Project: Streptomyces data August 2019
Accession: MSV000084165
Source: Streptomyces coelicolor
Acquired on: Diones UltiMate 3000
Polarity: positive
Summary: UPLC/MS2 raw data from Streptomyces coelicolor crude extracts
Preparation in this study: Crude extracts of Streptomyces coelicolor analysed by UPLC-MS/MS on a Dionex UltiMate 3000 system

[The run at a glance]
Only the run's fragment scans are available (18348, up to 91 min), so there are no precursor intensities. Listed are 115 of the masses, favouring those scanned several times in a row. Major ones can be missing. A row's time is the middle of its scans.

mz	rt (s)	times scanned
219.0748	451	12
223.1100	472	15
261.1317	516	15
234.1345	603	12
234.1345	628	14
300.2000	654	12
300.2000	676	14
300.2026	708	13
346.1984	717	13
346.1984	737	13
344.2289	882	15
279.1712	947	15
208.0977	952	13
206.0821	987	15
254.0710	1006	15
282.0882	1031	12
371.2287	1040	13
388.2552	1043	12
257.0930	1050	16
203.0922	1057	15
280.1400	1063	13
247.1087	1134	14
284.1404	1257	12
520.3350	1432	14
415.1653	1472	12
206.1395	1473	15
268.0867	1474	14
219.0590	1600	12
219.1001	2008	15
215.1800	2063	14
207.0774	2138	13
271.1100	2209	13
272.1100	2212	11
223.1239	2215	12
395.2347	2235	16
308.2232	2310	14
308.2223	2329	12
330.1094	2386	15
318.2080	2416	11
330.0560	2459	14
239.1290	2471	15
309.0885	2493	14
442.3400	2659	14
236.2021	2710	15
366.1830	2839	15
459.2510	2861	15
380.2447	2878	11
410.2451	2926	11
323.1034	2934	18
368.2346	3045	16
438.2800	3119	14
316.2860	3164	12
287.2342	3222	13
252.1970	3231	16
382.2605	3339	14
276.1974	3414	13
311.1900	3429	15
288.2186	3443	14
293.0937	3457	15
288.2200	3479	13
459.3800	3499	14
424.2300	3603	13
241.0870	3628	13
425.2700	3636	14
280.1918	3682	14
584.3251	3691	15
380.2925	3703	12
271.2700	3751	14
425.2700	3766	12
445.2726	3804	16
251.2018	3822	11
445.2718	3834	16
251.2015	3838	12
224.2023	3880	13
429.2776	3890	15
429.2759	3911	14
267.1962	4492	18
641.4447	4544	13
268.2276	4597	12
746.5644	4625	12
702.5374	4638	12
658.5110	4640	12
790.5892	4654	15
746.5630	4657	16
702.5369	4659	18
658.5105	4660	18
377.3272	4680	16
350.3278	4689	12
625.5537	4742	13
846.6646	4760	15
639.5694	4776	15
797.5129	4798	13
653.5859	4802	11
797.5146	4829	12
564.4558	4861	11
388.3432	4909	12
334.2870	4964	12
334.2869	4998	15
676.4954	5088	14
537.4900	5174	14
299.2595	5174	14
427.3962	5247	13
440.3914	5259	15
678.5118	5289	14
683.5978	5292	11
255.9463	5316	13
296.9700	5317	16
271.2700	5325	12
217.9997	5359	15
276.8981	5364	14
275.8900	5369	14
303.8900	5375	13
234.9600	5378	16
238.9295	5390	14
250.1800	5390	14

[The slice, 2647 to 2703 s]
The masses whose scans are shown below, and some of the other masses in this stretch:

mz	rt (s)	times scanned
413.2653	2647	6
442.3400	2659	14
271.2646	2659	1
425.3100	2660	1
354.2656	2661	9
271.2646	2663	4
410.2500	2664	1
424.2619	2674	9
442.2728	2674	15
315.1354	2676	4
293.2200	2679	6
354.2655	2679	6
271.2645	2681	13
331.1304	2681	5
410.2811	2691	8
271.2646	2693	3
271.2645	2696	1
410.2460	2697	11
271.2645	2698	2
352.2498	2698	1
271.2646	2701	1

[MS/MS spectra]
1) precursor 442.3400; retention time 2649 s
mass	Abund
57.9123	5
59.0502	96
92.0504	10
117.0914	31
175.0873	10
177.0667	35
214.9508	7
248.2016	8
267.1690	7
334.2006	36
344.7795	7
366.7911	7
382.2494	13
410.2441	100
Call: Best ion formula, uncertain: C21H48NO8+.

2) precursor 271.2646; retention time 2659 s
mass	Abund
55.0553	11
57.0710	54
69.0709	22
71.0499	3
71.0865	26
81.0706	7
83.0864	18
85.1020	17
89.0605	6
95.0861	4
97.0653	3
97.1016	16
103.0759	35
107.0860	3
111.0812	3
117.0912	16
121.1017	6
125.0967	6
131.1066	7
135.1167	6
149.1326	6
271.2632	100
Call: C17H35O2+; most likely C17H34O2 as [M+H]+. No structure assigned. Confidence 0.99. Class: Fatty Acyls.
Annotated peaks: 271.2632: precursor; 149.1326: C11H17+; 135.1167: C10H15+; 131.1066: C7H15O2+; 125.0967: C8H13O+; 121.1017: C9H13+; 117.0912: C6H13O2+; 111.0812: C7H11O+; 107.0860: C8H11+; 103.0759: C5H11O2+; 97.1016: C7H13+; 97.0653: C6H9O+; 95.0861: C7H11+; 85.1020: C6H13+; 83.0864: C6H11+; 81.0706: C6H9+; 71.0865: C5H11+; 71.0499: C4H7O+; 69.0709: C5H9+; 57.0710: C4H9+; 55.0553: C4H7+
Candidates for C17H34O2 [M+H]+, with the chance of each: 38% Methyl hexadecanoate, CCCCCCCCCCCCCCCC(=O)OC; 62% something else

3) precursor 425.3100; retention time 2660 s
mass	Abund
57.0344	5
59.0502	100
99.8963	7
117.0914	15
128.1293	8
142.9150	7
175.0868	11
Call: Best structure, with high confidence: PPG (7), CC(O)COC(C)COC(C)COC(C)COC(C)COC(C)COC(C)CO (C21H44O8, [M+H]+). Confidence 0.94. Class: Organooxygen compounds.
Annotated peaks: 117.0914: C6H13O2+; 59.0502: C3H7O+; 57.0344: C3H5O+
Candidates for C21H44O8 [M+H]+, with the chance of each: 94% PPG (7), CC(O)COC(C)COC(C)COC(C)COC(C)COC(C)COC(C)CO; 6% something else

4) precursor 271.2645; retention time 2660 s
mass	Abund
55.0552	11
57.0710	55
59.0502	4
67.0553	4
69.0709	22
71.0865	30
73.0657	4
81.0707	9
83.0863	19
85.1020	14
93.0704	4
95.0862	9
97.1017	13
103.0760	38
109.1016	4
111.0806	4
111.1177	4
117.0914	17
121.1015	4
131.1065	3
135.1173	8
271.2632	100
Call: C17H35O2+; most likely C17H34O2 as [M+H]+. No structure assigned. Confidence 0.99. Class: Fatty Acyls.
Annotated peaks: 271.2632: precursor; 135.1173: C10H15+; 131.1065: C7H15O2+; 121.1015: C9H13+; 117.0914: C6H13O2+; 111.1177: C8H15+; 111.0806: C7H11O+; 109.1016: C8H13+; 103.0760: C5H11O2+; 97.1017: C7H13+; 95.0862: C7H11+; 93.0704: C7H9+; 85.1020: C6H13+; 83.0863: C6H11+; 81.0707: C6H9+; 73.0657: C4H9O+; 71.0865: C5H11+; 69.0709: C5H9+; 67.0553: C5H7+; 59.0502: C3H7O+; 57.0710: C4H9+; 55.0552: C4H7+
Candidates for C17H34O2 [M+H]+, with the chance of each: 38% Methyl hexadecanoate, CCCCCCCCCCCCCCCC(=O)OC; 62% something else

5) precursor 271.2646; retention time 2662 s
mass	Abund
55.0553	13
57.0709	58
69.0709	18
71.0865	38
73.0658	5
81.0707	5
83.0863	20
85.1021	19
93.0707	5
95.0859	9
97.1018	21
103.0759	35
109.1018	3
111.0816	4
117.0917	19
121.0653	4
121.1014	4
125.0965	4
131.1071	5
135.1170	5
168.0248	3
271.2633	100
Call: C17H35O2+; most likely C17H34O2 as [M+H]+. No structure assigned. Confidence 0.98. Class: Fatty Acyls.
Annotated peaks: 271.2633: precursor; 135.1170: C10H15+; 131.1071: C7H15O2+; 125.0965: C8H13O+; 121.1014: C9H13+; 117.0917: C6H13O2+; 111.0816: C7H11O+; 109.1018: C8H13+; 103.0759: C5H11O2+; 97.1018: C7H13+; 95.0859: C7H11+; 93.0707: C7H9+; 85.1021: C6H13+; 83.0863: C6H11+; 81.0707: C6H9+; 73.0658: C4H9O+; 71.0865: C5H11+; 69.0709: C5H9+; 57.0709: C4H9+; 55.0553: C4H7+
Candidates for C17H34O2 [M+H]+, with the chance of each: 38% Methyl hexadecanoate, CCCCCCCCCCCCCCCC(=O)OC; 62% something else

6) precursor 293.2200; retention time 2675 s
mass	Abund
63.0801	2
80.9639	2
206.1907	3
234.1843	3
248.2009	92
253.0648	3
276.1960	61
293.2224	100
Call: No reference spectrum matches. Tentative formulas, best first: C15H30N2NaO2+, score 0.14.

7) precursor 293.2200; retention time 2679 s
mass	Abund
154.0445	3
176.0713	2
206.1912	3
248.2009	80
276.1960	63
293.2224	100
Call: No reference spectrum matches. Tentative formulas, best first: C15H30N2NaO2+, score 0.12.

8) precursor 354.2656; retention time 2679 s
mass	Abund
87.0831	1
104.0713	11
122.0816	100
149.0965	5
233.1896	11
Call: C20H36NO4+; most likely C20H35NO4 as [M+H]+. No structure assigned. Confidence 0.85.
Annotated peaks: 149.0965: C10H13O+; 122.0816: C4H12NO3+; 104.0713: C4H10NO2+
Candidates for C20H35NO4 [M+H]+, with the chance of each: 12% CCCCCCCCCc1ccc(O)c(CNC(CO)(CO)CO)c1 (in silico); 88% something else

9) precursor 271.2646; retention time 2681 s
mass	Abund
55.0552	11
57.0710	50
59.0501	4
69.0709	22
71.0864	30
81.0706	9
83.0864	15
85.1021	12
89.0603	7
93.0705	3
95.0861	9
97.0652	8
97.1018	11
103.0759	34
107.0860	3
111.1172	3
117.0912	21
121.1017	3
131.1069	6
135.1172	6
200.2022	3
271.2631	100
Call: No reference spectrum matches. No confident formula. By mass alone: 111.1172 C8H15+, 103.0759 C5H11O2+, 97.1018 C7H13+, 89.0603 C4H9O2+, 85.1021 C6H13+, 83.0864 C6H11+, 71.0864 C5H11+, 69.0709 C5H9+, 59.0501 C3H7O+, 55.0552 C4H7+.

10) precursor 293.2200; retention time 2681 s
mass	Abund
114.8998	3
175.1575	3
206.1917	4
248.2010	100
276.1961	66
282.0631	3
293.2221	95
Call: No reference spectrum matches. Tentative formulas, best first: C15H30N2NaO2+, score 0.12.

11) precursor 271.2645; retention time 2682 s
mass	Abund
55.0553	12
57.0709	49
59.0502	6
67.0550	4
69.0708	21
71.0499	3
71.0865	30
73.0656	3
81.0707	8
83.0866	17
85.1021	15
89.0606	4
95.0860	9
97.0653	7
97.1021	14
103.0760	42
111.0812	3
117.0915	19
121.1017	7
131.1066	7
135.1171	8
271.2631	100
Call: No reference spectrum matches. No confident formula. By mass alone: 117.0915 C6H13O2+, 103.0760 C5H11O2+, 97.1021 C7H13+, 89.0606 C4H9O2+, 85.1021 C6H13+, 83.0866 C6H11+, 73.0656 C4H9O+, 71.0865 C5H11+, 71.0499 C4H7O+, 69.0708 C5H9+, 67.0550 C5H7+.

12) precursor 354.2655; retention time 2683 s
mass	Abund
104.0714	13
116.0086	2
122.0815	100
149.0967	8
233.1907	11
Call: C20H36NO4+; most likely C20H35NO4 as [M+H]+. No structure assigned. Confidence 0.85.
Annotated peaks: 233.1907: C16H25O+; 149.0967: C10H13O+; 122.0815: C4H12NO3+; 104.0714: C4H10NO2+
Candidates for C20H35NO4 [M+H]+, with the chance of each: 12% CCCCCCCCCc1ccc(O)c(CNC(CO)(CO)CO)c1 (in silico); 88% something else

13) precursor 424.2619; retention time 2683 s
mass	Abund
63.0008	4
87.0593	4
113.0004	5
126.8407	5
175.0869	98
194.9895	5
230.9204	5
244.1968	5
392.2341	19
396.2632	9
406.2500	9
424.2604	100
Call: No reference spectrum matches. Tentative formulas, best first: C25H34N3O3+, score 0.29.

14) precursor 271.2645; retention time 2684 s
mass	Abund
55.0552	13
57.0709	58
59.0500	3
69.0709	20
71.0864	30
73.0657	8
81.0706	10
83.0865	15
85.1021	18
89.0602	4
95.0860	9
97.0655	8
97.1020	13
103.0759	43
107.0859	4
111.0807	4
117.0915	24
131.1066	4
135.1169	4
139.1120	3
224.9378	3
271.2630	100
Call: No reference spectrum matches. No confident formula. By mass alone: 117.0915 C6H13O2+, 103.0759 C5H11O2+, 97.1020 C7H13+, 89.0602 C4H9O2+, 85.1021 C6H13+, 83.0865 C6H11+, 73.0657 C4H9O+, 71.0864 C5H11+, 69.0709 C5H9+, 59.0500 C3H7O+, 55.0552 C4H7+.

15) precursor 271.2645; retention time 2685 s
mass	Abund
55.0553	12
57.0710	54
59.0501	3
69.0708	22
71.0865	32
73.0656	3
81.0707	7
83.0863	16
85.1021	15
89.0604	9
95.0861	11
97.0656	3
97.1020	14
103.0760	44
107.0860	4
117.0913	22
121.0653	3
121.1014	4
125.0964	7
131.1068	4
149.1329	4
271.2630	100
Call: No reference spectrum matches. No confident formula. By mass alone: 103.0760 C5H11O2+, 97.1020 C7H13+, 89.0604 C4H9O2+, 85.1021 C6H13+, 83.0863 C6H11+, 73.0656 C4H9O+, 71.0865 C5H11+, 69.0708 C5H9+, 59.0501 C3H7O+. Often a marker: 89.0604 (polyethylene glycol unit); isomers are possible.

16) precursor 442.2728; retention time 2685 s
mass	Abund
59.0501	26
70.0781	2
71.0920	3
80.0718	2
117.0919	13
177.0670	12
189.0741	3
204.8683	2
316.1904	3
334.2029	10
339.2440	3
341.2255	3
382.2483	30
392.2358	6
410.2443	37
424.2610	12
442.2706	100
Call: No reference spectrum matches. No confident formula. By mass alone: 117.0919 C6H13O2+, 59.0501 C3H7O+.

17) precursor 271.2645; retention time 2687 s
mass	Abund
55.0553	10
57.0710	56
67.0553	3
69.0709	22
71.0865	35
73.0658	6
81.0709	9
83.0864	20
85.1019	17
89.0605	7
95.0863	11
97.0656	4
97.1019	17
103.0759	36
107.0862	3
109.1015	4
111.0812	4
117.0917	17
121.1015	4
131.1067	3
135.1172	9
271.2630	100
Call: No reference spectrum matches. No confident formula. By mass alone: 117.0917 C6H13O2+, 103.0759 C5H11O2+, 97.1019 C7H13+, 89.0605 C4H9O2+, 85.1019 C6H13+, 83.0864 C6H11+, 73.0658 C4H9O+, 71.0865 C5H11+, 69.0709 C5H9+, 67.0553 C5H7+.

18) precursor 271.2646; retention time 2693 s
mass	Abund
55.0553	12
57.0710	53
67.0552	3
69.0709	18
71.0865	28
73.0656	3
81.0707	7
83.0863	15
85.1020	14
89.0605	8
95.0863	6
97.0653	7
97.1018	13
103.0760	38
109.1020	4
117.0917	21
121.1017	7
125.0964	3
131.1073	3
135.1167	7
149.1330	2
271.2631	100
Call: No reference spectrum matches. No confident formula. By mass alone: 131.1073 C7H15O2+, 117.0917 C6H13O2+, 103.0760 C5H11O2+, 97.1018 C7H13+, 89.0605 C4H9O2+, 85.1020 C6H13+, 83.0863 C6H11+, 73.0656 C4H9O+, 71.0865 C5H11+, 69.0709 C5H9+, 67.0552 C5H7+.

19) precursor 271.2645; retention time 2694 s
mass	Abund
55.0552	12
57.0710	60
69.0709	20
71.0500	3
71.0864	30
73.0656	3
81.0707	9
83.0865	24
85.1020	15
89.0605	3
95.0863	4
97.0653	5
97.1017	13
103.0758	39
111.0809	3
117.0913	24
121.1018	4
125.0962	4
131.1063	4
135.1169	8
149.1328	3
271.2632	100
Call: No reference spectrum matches. No confident formula. By mass alone: 103.0758 C5H11O2+, 97.1017 C7H13+, 89.0605 C4H9O2+, 85.1020 C6H13+, 83.0865 C6H11+, 73.0656 C4H9O+, 71.0864 C5H11+, 71.0500 C4H7O+, 69.0709 C5H9+, 55.0552 C4H7+.

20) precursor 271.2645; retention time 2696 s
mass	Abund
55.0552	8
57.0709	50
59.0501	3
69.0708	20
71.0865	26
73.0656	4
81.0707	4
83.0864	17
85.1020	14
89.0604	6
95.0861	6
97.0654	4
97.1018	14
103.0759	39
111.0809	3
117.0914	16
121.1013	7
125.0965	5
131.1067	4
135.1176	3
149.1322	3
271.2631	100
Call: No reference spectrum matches. No confident formula. By mass alone: 117.0914 C6H13O2+, 103.0759 C5H11O2+, 97.1018 C7H13+, 89.0604 C4H9O2+, 85.1020 C6H13+, 83.0864 C6H11+, 73.0656 C4H9O+, 71.0865 C5H11+, 69.0708 C5H9+, 59.0501 C3H7O+, 55.0552 C4H7+.

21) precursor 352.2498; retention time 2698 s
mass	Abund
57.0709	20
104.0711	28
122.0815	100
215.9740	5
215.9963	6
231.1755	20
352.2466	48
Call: Composition C20H34NO4+; not identified further. Confidence 0.99.
Annotated peaks: 352.2466: precursor; 231.1755: C16H23O+; 122.0815: C4H12NO3+; 104.0711: C4H10NO2+; 57.0709: C4H9+

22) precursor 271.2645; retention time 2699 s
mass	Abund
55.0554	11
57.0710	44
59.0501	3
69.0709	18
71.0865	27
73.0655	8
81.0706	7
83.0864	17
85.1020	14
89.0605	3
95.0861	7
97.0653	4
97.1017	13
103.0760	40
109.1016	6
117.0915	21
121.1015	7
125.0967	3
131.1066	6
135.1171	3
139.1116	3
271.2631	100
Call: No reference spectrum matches. No confident formula. By mass alone: 117.0915 C6H13O2+, 103.0760 C5H11O2+, 97.1017 C7H13+, 89.0605 C4H9O2+, 85.1020 C6H13+, 83.0864 C6H11+, 73.0655 C4H9O+, 71.0865 C5H11+, 69.0709 C5H9+, 59.0501 C3H7O+.

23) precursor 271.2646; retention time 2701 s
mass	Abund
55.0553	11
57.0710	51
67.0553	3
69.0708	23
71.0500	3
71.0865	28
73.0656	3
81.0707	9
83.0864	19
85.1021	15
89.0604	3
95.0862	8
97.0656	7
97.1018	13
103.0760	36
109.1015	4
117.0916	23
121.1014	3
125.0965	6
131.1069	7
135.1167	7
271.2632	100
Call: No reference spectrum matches. No confident formula. By mass alone: 117.0916 C6H13O2+, 103.0760 C5H11O2+, 97.1018 C7H13+, 89.0604 C4H9O2+, 85.1021 C6H13+, 83.0864 C6H11+, 73.0656 C4H9O+, 71.0865 C5H11+, 71.0500 C4H7O+, 69.0708 C5H9+, 67.0553 C5H7+.

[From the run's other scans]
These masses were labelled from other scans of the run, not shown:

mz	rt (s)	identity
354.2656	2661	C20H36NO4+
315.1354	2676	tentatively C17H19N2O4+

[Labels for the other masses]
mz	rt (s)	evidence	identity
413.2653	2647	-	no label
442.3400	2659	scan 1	tentatively C21H48NO8+
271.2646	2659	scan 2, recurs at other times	probably C17H34O2 [M+H]+ (perhaps background, or a peak's tail)
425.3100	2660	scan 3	PPG (7), C21H44O8 [M+H]+, usually a lab contaminant
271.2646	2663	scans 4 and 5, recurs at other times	probably C17H34O2 [M+H]+ (perhaps background, or a peak's tail)
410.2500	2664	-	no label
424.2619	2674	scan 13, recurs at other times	no label (perhaps background, or a peak's tail)
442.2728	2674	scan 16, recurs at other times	no label (perhaps background, or a peak's tail)
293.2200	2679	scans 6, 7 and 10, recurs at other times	no label (perhaps background, or a peak's tail)
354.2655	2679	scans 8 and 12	probably C20H35NO4 [M+H]+
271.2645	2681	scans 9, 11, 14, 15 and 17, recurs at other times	no label (perhaps background, or a peak's tail)
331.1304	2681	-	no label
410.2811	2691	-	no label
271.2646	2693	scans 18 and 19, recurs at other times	no label (perhaps background, or a peak's tail)
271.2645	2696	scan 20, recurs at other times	no label (perhaps background, or a peak's tail)
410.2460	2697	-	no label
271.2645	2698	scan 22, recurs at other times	no label (perhaps background, or a peak's tail)
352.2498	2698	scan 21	C20H34NO4+
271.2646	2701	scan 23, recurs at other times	no label (perhaps background, or a peak's tail)